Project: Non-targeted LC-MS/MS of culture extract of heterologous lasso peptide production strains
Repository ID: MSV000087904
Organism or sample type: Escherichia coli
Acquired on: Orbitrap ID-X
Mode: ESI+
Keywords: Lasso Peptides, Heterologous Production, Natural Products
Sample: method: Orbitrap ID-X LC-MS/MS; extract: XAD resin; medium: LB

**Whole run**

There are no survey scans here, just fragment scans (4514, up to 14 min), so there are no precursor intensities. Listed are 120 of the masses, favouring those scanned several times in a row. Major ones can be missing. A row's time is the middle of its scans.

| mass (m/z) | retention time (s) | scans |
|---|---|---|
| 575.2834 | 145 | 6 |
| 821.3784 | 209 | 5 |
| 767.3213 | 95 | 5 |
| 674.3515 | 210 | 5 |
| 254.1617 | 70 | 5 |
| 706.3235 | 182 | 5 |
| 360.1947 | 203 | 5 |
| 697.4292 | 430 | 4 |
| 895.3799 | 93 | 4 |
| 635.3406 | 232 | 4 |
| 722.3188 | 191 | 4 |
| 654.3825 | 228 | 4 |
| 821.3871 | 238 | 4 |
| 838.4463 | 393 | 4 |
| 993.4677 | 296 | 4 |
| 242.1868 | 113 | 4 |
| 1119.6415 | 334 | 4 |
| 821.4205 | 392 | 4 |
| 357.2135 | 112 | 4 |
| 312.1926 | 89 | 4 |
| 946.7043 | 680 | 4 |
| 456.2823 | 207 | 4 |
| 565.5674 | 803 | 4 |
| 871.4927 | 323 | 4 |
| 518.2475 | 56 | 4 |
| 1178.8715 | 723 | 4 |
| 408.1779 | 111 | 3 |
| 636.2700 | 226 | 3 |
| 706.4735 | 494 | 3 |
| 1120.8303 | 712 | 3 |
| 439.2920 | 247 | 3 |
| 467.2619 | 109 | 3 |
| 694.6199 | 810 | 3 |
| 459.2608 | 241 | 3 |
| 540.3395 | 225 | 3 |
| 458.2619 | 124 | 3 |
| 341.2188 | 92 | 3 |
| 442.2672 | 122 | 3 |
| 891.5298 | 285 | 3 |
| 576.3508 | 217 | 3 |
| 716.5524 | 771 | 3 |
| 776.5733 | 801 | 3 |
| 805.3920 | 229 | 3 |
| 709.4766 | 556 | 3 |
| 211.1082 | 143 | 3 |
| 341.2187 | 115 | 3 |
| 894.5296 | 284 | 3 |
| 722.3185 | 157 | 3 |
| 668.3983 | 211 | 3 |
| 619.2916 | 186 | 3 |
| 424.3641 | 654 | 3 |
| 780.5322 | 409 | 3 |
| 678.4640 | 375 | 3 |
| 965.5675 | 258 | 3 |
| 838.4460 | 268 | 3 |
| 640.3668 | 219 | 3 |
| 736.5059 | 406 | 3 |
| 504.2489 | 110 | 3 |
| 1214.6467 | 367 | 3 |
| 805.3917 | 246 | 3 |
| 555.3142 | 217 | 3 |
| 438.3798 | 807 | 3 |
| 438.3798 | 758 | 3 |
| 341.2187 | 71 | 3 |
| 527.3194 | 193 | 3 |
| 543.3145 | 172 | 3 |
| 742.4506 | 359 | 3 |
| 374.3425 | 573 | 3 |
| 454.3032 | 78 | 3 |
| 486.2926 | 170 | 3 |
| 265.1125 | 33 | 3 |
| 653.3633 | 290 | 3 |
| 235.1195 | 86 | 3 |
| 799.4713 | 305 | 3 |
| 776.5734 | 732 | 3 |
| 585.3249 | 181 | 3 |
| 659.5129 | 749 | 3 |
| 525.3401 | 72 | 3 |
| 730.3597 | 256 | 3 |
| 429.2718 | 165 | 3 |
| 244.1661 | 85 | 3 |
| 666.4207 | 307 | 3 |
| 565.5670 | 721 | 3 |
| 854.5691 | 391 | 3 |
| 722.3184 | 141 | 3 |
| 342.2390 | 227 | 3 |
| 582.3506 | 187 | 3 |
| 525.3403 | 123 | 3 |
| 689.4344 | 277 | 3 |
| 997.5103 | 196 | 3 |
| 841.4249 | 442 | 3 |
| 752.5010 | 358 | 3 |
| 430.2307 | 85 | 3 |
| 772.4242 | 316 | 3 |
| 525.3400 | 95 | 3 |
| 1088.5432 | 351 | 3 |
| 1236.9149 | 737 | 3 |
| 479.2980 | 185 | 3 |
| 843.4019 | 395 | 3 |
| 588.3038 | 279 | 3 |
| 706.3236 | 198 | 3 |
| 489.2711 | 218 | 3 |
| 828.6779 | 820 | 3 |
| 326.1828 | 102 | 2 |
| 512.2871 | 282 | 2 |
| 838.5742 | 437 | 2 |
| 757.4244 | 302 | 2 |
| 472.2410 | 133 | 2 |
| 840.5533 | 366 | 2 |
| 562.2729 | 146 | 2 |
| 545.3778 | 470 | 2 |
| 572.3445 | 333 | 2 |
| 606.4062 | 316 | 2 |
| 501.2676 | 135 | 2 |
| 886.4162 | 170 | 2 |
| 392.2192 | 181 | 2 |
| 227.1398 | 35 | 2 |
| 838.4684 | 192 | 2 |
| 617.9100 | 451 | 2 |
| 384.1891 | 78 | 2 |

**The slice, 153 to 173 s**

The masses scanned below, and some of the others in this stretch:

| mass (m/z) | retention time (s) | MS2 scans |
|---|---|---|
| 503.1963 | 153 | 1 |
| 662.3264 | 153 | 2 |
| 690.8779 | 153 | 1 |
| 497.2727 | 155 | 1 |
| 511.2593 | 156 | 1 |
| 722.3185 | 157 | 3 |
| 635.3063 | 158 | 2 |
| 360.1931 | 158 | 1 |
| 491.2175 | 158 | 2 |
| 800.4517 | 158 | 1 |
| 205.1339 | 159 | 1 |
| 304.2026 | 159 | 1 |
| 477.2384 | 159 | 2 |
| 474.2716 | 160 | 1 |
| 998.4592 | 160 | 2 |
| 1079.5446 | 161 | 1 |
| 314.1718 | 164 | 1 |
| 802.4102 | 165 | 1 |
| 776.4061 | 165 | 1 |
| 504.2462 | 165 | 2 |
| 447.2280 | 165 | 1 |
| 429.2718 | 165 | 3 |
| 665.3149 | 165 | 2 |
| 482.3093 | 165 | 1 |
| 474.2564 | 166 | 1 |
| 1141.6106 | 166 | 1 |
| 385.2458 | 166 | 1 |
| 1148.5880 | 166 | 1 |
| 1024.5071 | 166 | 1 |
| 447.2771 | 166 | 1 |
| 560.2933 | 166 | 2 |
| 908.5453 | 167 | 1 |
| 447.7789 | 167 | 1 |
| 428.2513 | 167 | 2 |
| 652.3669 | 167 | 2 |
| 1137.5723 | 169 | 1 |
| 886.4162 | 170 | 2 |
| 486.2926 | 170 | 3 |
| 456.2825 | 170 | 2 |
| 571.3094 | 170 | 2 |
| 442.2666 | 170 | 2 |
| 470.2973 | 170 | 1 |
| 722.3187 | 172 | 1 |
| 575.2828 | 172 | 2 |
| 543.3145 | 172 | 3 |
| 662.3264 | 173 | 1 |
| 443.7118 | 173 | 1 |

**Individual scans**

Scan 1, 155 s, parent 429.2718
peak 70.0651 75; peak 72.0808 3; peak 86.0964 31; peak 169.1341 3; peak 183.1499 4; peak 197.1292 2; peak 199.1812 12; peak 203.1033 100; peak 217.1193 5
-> C20H37N4O6+; most likely C20H36N4O6 as [M+H]+. No structure assigned. Likely class: Polypeptides.
Peak assignments: 70.0651 = C4H8N+; 86.0964 = C5H12N+; 183.1499 = C10H19N2O+; 199.1812 = C11H23N2O+; 203.1033 = C8H15N2O4+; 217.1193 = C9H17N2O4+
Structure candidates for C20H36N4O6 [M+H]+, most likely first: CC(C)CC(N)C(=O)NC(CC(C)C)C(=O)N1CCCC1C(=O)NC(CO)C(=O)O (in silico), p=0.05; CCC(C)C(NC(=O)C(N)CC(C)C)C(=O)N1CCCC1C(=O)NC(CO)C(=O)O (in silico), p=0.05; CCC(C)C(N)C(=O)NC(C(=O)N1CCCC1C(=O)NC(CO)C(=O)O)C(C)CC (in silico), p=0.03; other, p=0.87

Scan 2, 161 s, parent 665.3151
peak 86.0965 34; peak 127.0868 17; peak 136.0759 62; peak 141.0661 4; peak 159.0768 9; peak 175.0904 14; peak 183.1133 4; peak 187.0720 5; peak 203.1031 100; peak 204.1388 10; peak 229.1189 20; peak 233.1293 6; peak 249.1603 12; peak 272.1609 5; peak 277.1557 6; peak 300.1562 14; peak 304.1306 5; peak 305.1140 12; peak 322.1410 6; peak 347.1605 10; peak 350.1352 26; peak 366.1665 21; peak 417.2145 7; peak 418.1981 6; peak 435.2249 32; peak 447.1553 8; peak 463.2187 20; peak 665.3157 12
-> C30H45N6O11+; most likely C30H44N6O11 as [M+H]+. No structure assigned.
Peak assignments: 86.0965 = C5H12N+; 127.0868 = C6H11N2O+; 136.0759 = C8H10NO+; 141.0661 = C6H9N2O2+; 159.0768 = C6H11N2O3+; 183.1133 = C9H15N2O2+; 203.1031 = C8H15N2O4+; 204.1388 = C13H18NO+; 233.1293 = C13H17N2O2+; 249.1603 = C14H21N2O2+; 272.1609 = C12H22N3O4+; 277.1557 = C15H21N2O3+; 300.1562 = C13H22N3O5+; 322.1410 = C15H20N3O5+; 350.1352 = C16H20N3O6+; 366.1665 = C17H24N3O6+; 417.2145 = C21H29N4O5+; 418.1981 = C21H28N3O6+; 435.2249 = C21H31N4O6+; 665.3157 = C30H45N6O11+ (precursor)
Structure candidates for C30H44N6O11 [M+H]+, most likely first: CC(C)CC(N)C(=O)NC(CC(=O)O)C(=O)NC(C)C(=O)NC(Cc1ccc(O)cc1)C(=O)N1CCCC1C(=O)NC(CO)C(=O)O (in silico), p=0.17; other, p=0.83

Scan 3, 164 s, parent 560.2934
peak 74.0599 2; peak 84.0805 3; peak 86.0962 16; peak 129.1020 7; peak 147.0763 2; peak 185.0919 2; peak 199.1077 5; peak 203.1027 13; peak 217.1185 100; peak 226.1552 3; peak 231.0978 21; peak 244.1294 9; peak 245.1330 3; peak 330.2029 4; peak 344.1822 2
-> C24H42N5O10+; most likely C24H41N5O10 as [M+H]+. No structure assigned.
Peak assignments: 86.0962 = C5H12N+; 129.1020 = C6H13N2O+; 199.1077 = C9H15N2O3+; 203.1027 = C8H15N2O4+; 217.1185 = C9H17N2O4+; 231.0978 = C9H15N2O5+; 244.1294 = C10H18N3O4+; 330.2029 = C15H28N3O5+
Structure candidates for C24H41N5O10 [M+H]+, most likely first: CCC(C)C(NC(=O)C(CCC(=O)O)NC(=O)C(N)C(C)O)C(=O)N1CCCC1C(=O)NC(C(=O)O)C(C)O (in silico), p=0.12; CC(C)CC(NC(=O)C(CCC(=O)O)NC(=O)C(N)C(C)O)C(=O)N1CCCC1C(=O)NC(C(=O)O)C(C)O (in silico), p=0.07; other, p=0.81

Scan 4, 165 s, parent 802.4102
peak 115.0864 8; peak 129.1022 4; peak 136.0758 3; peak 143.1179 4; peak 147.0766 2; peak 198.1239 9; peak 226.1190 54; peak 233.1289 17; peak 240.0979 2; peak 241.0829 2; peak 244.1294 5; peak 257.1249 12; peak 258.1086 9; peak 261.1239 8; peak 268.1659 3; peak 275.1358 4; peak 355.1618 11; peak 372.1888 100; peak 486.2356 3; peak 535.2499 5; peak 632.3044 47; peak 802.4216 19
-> C37H56N9O11+; most likely C37H55N9O11 as [M+H]+. No structure assigned.
Peak assignments: 115.0864 = C5H11N2O+; 198.1239 = C9H16N3O2+; 226.1190 = C10H16N3O3+; 233.1289 = C13H17N2O2+; 244.1294 = C10H18N3O4+; 258.1086 = C10H16N3O5+; 261.1239 = C14H17N2O3+

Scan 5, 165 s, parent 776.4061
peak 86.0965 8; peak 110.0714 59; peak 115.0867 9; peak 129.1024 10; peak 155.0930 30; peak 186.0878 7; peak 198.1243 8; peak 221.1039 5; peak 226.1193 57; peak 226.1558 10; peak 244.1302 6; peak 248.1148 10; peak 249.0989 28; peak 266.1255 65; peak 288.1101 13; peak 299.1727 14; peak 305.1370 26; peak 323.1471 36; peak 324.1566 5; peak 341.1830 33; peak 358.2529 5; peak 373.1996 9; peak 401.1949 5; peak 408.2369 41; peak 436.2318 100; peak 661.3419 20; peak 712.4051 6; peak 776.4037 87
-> Tentative composition C34H54N11O10+. Another ion of the same compound would help confirm this.
Peak assignments: 86.0965 = C5H12N+; 110.0714 = C5H8N3+; 115.0867 = C5H11N2O+; 129.1024 = C6H13N2O+; 155.0930 = C6H11N4O+; 186.0878 = C7H12N3O3+; 198.1243 = C9H16N3O2+; 221.1039 = C10H13N4O2+; 226.1193 = C10H16N3O3+; 226.1558 = C11H20N3O2+; 248.1148 = C11H14N5O2+; 249.0989 = C11H13N4O3+; 266.1255 = C11H16N5O3+; 288.1101 = C13H14N5O3+; 776.4037 = C34H54N11O10+ (precursor)

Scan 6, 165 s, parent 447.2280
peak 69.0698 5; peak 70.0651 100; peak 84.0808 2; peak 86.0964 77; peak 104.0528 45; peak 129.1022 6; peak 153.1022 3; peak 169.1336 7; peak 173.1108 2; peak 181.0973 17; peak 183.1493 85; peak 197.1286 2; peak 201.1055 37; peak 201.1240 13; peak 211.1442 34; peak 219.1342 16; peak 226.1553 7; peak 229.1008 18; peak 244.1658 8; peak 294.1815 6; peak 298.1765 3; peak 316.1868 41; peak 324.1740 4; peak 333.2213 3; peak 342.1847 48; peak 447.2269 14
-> C19H35N4O6S+; most likely C19H34N4O6S as [M+H]+. No structure assigned.
Peak assignments: 69.0698 = C5H9+; 70.0651 = C4H8N+; 86.0964 = C5H12N+; 104.0528 = C4H10NS+; 129.1022 = C6H13N2O+; 169.1336 = C9H17N2O+; 181.0973 = C9H13N2O2+; 183.1493 = C10H19N2O+; 201.1055 = C9H17N2OS+; 201.1240 = C9H17N2O3+; 211.1442 = C11H19N2O2+; 219.1342 = C9H19N2O4+; 226.1553 = C11H20N3O2+; 244.1658 = C11H22N3O3+; 294.1815 = C15H24N3O3+; 316.1868 = C14H26N3O5+; 324.1740 = C16H26N3O2S+; 342.1847 = C16H28N3O3S+; 447.2269 = C19H35N4O6S+ (precursor)
Structure candidates for C19H34N4O6S [M+H]+, most likely first: CCC(C)C(NC(=O)C1CCCN1C(=O)C(N)CCSC)C(=O)NC(CO)C(=O)O (in silico), p=0.08; CSCCC(N)C(=O)N1CCCC1C(=O)NC(CC(C)C)C(=O)NC(CO)C(=O)O (in silico), p=0.06; other, p=0.86

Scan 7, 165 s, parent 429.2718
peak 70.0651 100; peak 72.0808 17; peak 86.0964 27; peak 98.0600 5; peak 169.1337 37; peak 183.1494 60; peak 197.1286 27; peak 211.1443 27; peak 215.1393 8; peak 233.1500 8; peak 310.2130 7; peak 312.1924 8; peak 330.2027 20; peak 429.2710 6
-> C20H37N4O6+; most likely C20H36N4O6 as [M+H]+. No structure assigned.
Peak assignments: 70.0651 = C4H8N+; 72.0808 = C4H10N+; 86.0964 = C5H12N+; 98.0600 = C5H8NO+; 169.1337 = C9H17N2O+; 183.1494 = C10H19N2O+; 197.1286 = C10H17N2O2+; 211.1443 = C11H19N2O2+; 215.1393 = C10H19N2O3+; 233.1500 = C10H21N2O4+; 310.2130 = C16H28N3O3+; 312.1924 = C15H26N3O4+; 330.2027 = C15H28N3O5+ loss of C5H9NO; 429.2710 = C20H37N4O6+ (precursor)
Structure candidates for C20H36N4O6 [M+H]+, most likely first: CCC(C)C(NC(=O)C1CCCN1C(=O)C(N)C(C)C)C(=O)NC(C(=O)O)C(C)O (in silico), p=0.08; CC(C)CC(NC(=O)C1CCCN1C(=O)C(N)C(C)C)C(=O)NC(C(=O)O)C(C)O (in silico), p=0.04; other, p=0.88

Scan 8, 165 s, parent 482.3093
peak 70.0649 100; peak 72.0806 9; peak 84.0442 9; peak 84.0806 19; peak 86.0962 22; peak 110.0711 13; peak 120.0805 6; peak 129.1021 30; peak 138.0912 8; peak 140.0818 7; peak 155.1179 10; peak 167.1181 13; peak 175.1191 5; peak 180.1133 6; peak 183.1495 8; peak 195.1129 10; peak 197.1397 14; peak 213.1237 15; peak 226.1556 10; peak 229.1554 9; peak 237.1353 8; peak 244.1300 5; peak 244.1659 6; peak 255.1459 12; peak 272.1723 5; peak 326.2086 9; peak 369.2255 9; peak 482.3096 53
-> C22H40N7O5+; most likely C22H39N7O5 as [M+H]+. No structure assigned.
Peak assignments: 70.0649 = C4H8N+; 72.0806 = C4H10N+; 84.0442 = C4H6NO+; 84.0806 = C5H10N+; 86.0962 = C5H12N+; 110.0711 = C5H8N3+; 120.0805 = C8H10N+; 129.1021 = C6H13N2O+; 138.0912 = C8H12NO+; 140.0818 = C6H10N3O+; 155.1179 = C8H15N2O+; 167.1181 = C9H15N2O+; 175.1191 = C6H15N4O2+; 180.1133 = C9H14N3O+; 183.1495 = C10H19N2O+; 195.1129 = C10H15N2O2+; 197.1397 = C9H17N4O+; 213.1237 = C10H17N2O3+; 226.1556 = C11H20N3O2+; 229.1554 = C11H21N2O3+; 237.1353 = C11H17N4O2+; 244.1659 = C11H22N3O3+; 255.1459 = C11H19N4O3+; 272.1723 = C11H22N5O3+; 326.2086 = C16H28N3O4+; 369.2255 = C16H29N6O4+; 482.3096 = C22H40N7O5+ (precursor)

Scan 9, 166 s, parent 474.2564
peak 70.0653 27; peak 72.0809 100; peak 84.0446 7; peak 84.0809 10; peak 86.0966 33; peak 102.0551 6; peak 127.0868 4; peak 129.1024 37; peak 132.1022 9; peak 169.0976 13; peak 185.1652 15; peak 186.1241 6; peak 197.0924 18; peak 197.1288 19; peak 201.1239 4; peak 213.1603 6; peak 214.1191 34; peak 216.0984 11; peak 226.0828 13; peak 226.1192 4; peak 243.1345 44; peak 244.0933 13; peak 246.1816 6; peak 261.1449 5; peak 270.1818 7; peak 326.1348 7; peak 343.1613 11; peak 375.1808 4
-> C20H36N5O8+; most likely C20H35N5O8 as [M+H]+. No structure assigned.
Peak assignments: 70.0653 = C4H8N+; 72.0809 = C4H10N+; 84.0446 = C4H6NO+; 84.0809 = C5H10N+; 86.0966 = C5H12N+; 102.0551 = C4H8NO2+; 127.0868 = C6H11N2O+; 129.1024 = C6H13N2O+; 132.1022 = C6H14NO2+; 169.0976 = C8H13N2O2+; 185.1652 = C10H21N2O+; 186.1241 = C8H16N3O2+; 197.0924 = C9H13N2O3+; 197.1288 = C10H17N2O2+; 201.1239 = C9H17N2O3+; 213.1603 = C11H21N2O2+; 214.1191 = C9H16N3O3+; 216.0984 = C8H14N3O4+; 226.0828 = C9H12N3O4+; 226.1192 = C10H16N3O3+; 243.1345 = C11H19N2O4+; 244.0933 = C9H14N3O5+; 246.1816 = C11H24N3O3+; 261.1449 = C11H21N2O5+; 270.1818 = C13H24N3O3+; 326.1348 = C14H20N3O6+; 343.1613 = C14H23N4O6+

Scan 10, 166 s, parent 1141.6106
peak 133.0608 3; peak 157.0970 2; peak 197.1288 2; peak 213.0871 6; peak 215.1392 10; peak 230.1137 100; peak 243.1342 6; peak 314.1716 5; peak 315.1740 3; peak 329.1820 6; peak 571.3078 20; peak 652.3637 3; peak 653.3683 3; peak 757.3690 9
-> C50H85N12O18+; most likely C25H42N6O9 as [2M+H]+. No structure assigned. Another ion of the same compound would help confirm this.
Peak assignments: 213.0871 = C9H13N2O4+; 215.1392 = C10H19N2O3+; 230.1137 = C9H16N3O4+; 243.1342 = C11H19N2O4+

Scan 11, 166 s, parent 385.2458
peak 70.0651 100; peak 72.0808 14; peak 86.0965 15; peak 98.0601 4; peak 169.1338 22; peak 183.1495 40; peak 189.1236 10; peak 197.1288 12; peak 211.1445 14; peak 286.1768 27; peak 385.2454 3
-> C18H33N4O5+; most likely C18H32N4O5 as [M+H]+. No structure assigned.
Peak assignments: 70.0651 = C4H8N+; 72.0808 = C4H10N+; 86.0965 = C5H12N+; 169.1338 = C9H17N2O+; 183.1495 = C10H19N2O+; 189.1236 = C8H17N2O3+; 197.1288 = C10H17N2O2+; 211.1445 = C11H19N2O2+; 286.1768 = C13H24N3O4+ loss of C5H9NO; 385.2454 = C18H33N4O5+ (precursor)
Structure candidates for C18H32N4O5 [M+H]+, most likely first: CC(C)CC(NC(=O)C1CCCN1C(=O)C(N)C(C)C)C(=O)NCC(=O)O (in silico), p=0.14; CCC(C)C(NC(=O)C1CCCN1C(=O)C(N)C(C)C)C(=O)NCC(=O)O (in silico), p=0.05; other, p=0.81

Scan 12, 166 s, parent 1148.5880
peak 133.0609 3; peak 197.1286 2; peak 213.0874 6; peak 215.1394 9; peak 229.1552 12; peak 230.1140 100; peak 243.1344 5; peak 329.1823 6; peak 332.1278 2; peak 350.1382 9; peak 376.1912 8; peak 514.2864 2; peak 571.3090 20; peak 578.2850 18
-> Tentative composition C49H86N11O18S+.
Peak assignments: 215.1394 = C10H19N2O3+; 229.1552 = C11H21N2O3+

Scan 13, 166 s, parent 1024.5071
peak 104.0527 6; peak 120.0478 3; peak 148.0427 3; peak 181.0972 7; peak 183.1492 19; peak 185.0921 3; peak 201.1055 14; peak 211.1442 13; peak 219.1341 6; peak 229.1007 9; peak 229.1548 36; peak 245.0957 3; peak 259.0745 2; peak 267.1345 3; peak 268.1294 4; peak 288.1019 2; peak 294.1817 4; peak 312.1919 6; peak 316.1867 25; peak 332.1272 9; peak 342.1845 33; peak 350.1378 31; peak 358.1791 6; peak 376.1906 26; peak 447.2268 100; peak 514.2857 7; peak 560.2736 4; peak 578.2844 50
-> Tentative composition C48H70N11O14+. Another ion of the same compound would help confirm this.
Peak assignments: 181.0972 = C9H13N2O2+; 183.1492 = C10H19N2O+; 211.1442 = C11H19N2O2+; 219.1341 = C9H19N2O4+; 229.1548 = C11H21N2O3+; 312.1919 = C15H26N3O4+; 316.1867 = C14H26N3O5+

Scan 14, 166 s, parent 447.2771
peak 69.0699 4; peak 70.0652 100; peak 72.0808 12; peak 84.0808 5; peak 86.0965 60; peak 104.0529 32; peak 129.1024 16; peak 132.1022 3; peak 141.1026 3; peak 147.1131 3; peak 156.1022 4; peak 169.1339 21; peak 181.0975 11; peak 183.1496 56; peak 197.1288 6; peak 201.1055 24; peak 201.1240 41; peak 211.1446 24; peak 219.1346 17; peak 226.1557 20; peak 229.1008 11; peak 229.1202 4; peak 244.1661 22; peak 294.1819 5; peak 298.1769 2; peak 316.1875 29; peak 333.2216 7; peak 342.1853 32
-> By mass alone: 169.1339 C9H17N2O+, 129.1024 C6H13N2O+, 86.0965 C5H12N+, 84.0808 C5H10N+, 72.0808 C4H10N+, 70.0652 C4H8N+. Possible markers: 86.0965 (leucine or isoleucine immonium), 70.0652 (proline immonium).

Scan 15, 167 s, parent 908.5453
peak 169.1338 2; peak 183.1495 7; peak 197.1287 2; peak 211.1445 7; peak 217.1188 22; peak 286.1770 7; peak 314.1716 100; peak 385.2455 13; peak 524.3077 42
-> Tentative composition C38H74N11O14+. Another ion of the same compound would help confirm this.
Peak assignments: 183.1495 = C10H19N2O+; 211.1445 = C11H19N2O2+; 217.1188 = C9H17N2O4+

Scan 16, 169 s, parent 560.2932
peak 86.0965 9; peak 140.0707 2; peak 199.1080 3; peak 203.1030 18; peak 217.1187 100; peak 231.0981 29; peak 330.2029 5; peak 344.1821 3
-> C24H42N5O10+; most likely C24H41N5O10 as [M+H]+. No structure assigned. Likely class: Polypeptides.
Peak assignments: 86.0965 = C5H12N+; 203.1030 = C8H15N2O4+; 217.1187 = C9H17N2O4+; 231.0981 = C9H15N2O5+; 330.2029 = C15H28N3O5+
Structure candidates for C24H41N5O10 [M+H]+, most likely first: CCC(C)C(NC(=O)C(CCC(=O)O)NC(=O)C(N)C(C)O)C(=O)N1CCCC1C(=O)NC(C(=O)O)C(C)O (in silico), p=0.12; CC(C)CC(NC(=O)C(CCC(=O)O)NC(=O)C(N)C(C)O)C(=O)N1CCCC1C(=O)NC(C(=O)O)C(C)O (in silico), p=0.07; other, p=0.81

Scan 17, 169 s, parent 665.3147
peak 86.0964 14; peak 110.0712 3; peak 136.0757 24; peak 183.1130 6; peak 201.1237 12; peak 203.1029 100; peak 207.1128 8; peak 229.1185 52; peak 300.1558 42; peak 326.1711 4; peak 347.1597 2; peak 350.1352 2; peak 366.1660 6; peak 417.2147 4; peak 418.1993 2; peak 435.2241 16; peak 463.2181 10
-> C30H45N6O11+; most likely C30H44N6O11 as [M+H]+. No structure assigned. Likely class: Polypeptides.
Peak assignments: 86.0964 = C5H12N+; 136.0757 = C8H10NO+; 183.1130 = C9H15N2O2+; 201.1237 = C9H17N2O3+; 203.1029 = C8H15N2O4+; 207.1128 = C11H15N2O2+; 229.1185 = C10H17N2O4+; 300.1558 = C13H22N3O5+; 366.1660 = C17H24N3O6+; 417.2147 = C21H29N4O5+
Structure candidates for C30H44N6O11 [M+H]+, most likely first: CC(C)CC(N)C(=O)NC(CC(=O)O)C(=O)NC(C)C(=O)NC(Cc1ccc(O)cc1)C(=O)N1CCCC1C(=O)NC(CO)C(=O)O (in silico), p=0.17; other, p=0.83

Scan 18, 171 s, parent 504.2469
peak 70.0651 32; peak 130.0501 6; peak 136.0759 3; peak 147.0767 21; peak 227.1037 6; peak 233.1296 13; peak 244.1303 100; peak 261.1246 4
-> Ion formula C24H34N5O7+; adduct and structure open.
Peak assignments: 70.0651 = C4H8N+; 130.0501 = C5H8NO3+; 147.0767 = C5H11N2O3+; 227.1037 = C10H15N2O4+; 233.1296 = C13H17N2O2+; 244.1303 = C10H18N3O4+

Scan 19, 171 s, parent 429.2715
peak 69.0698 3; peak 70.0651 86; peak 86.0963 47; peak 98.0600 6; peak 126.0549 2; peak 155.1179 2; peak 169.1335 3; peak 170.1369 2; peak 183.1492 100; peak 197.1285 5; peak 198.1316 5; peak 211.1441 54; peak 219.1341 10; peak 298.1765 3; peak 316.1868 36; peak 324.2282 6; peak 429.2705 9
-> Level 3: related to the [M+H]+ ion of diprotin A, CCC(C)C(N)C(=O)N1CCCC1C(=O)NC(C(=O)O)C(C)CC, with +C3H5NO2 (+87.0320 Da). That gives C20H36N4O6 ([M+H]+). The link is tentative.
Peak assignments: 70.0651 = C4H8N+; 86.0963 = C5H12N+; 98.0600 = C5H8NO+; 126.0549 = C6H8NO2+; 183.1492 = C10H19N2O+; 211.1441 = C11H19N2O2+; 219.1341 = C9H19N2O4+; 298.1765 = C14H24N3O4+; 316.1868 = C14H26N3O5+; 429.2705 = C20H37N4O6+ (precursor)

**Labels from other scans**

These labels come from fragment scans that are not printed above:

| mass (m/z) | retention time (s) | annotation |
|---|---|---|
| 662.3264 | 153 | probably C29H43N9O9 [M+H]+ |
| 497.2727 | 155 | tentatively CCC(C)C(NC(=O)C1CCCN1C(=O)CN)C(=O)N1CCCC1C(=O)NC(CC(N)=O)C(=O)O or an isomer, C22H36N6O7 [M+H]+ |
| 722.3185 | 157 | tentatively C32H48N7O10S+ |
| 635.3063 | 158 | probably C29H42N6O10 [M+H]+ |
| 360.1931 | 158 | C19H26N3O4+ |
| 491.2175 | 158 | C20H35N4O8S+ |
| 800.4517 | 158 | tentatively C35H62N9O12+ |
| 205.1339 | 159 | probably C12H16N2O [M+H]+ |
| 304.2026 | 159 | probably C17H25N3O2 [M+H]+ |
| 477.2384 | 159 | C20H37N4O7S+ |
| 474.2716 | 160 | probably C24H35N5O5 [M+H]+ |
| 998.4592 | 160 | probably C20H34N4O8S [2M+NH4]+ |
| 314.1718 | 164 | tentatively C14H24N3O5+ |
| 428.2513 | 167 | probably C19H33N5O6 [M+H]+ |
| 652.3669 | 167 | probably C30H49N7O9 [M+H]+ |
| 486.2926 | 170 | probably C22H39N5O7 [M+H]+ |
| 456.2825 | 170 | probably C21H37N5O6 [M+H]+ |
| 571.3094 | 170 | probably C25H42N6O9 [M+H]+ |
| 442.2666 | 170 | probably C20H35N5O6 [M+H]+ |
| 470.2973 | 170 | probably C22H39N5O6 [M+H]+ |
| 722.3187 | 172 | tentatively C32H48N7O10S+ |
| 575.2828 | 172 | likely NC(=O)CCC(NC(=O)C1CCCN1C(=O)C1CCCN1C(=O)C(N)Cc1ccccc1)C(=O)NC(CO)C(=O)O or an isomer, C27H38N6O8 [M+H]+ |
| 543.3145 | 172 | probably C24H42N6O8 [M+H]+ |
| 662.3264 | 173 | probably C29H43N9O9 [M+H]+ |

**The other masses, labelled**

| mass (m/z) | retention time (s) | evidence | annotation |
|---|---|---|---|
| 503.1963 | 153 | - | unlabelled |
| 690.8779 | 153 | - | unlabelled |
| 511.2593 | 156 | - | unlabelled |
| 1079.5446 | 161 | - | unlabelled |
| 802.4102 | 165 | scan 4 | probably C37H55N9O11 [M+H]+ |
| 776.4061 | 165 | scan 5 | tentatively C34H54N11O10+ |
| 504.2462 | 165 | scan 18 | C24H34N5O7+ |
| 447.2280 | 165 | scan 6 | probably C19H34N4O6S [M+H]+ |
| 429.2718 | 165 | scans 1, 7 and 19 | probably C20H36N4O6 [M+H]+ |
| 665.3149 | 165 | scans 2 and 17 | probably C30H44N6O11 [M+H]+ |
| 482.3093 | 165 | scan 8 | probably C22H39N7O5 [M+H]+ |
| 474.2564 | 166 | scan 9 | probably C20H35N5O8 [M+H]+ |
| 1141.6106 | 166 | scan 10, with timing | probably [2M+H]+ of the molecule that gives 571.3094 (C25H42N6O9) |
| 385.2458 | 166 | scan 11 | probably C18H32N4O5 [M+H]+ |
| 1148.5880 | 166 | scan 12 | tentatively C49H86N11O18S+ |
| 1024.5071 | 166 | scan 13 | tentatively C48H70N11O14+ |
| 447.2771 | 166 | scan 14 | unlabelled |
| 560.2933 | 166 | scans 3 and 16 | probably C24H41N5O10 [M+H]+ |
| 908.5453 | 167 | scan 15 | tentatively C38H74N11O14+ |
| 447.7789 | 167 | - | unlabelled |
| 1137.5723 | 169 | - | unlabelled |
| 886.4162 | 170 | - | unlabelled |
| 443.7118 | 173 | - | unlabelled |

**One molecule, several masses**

- At 170 s, 2 masses probably come from one molecule, C25H42N6O9: 571.3094 [M+H]+ and 1141.6106 [2M+H]+.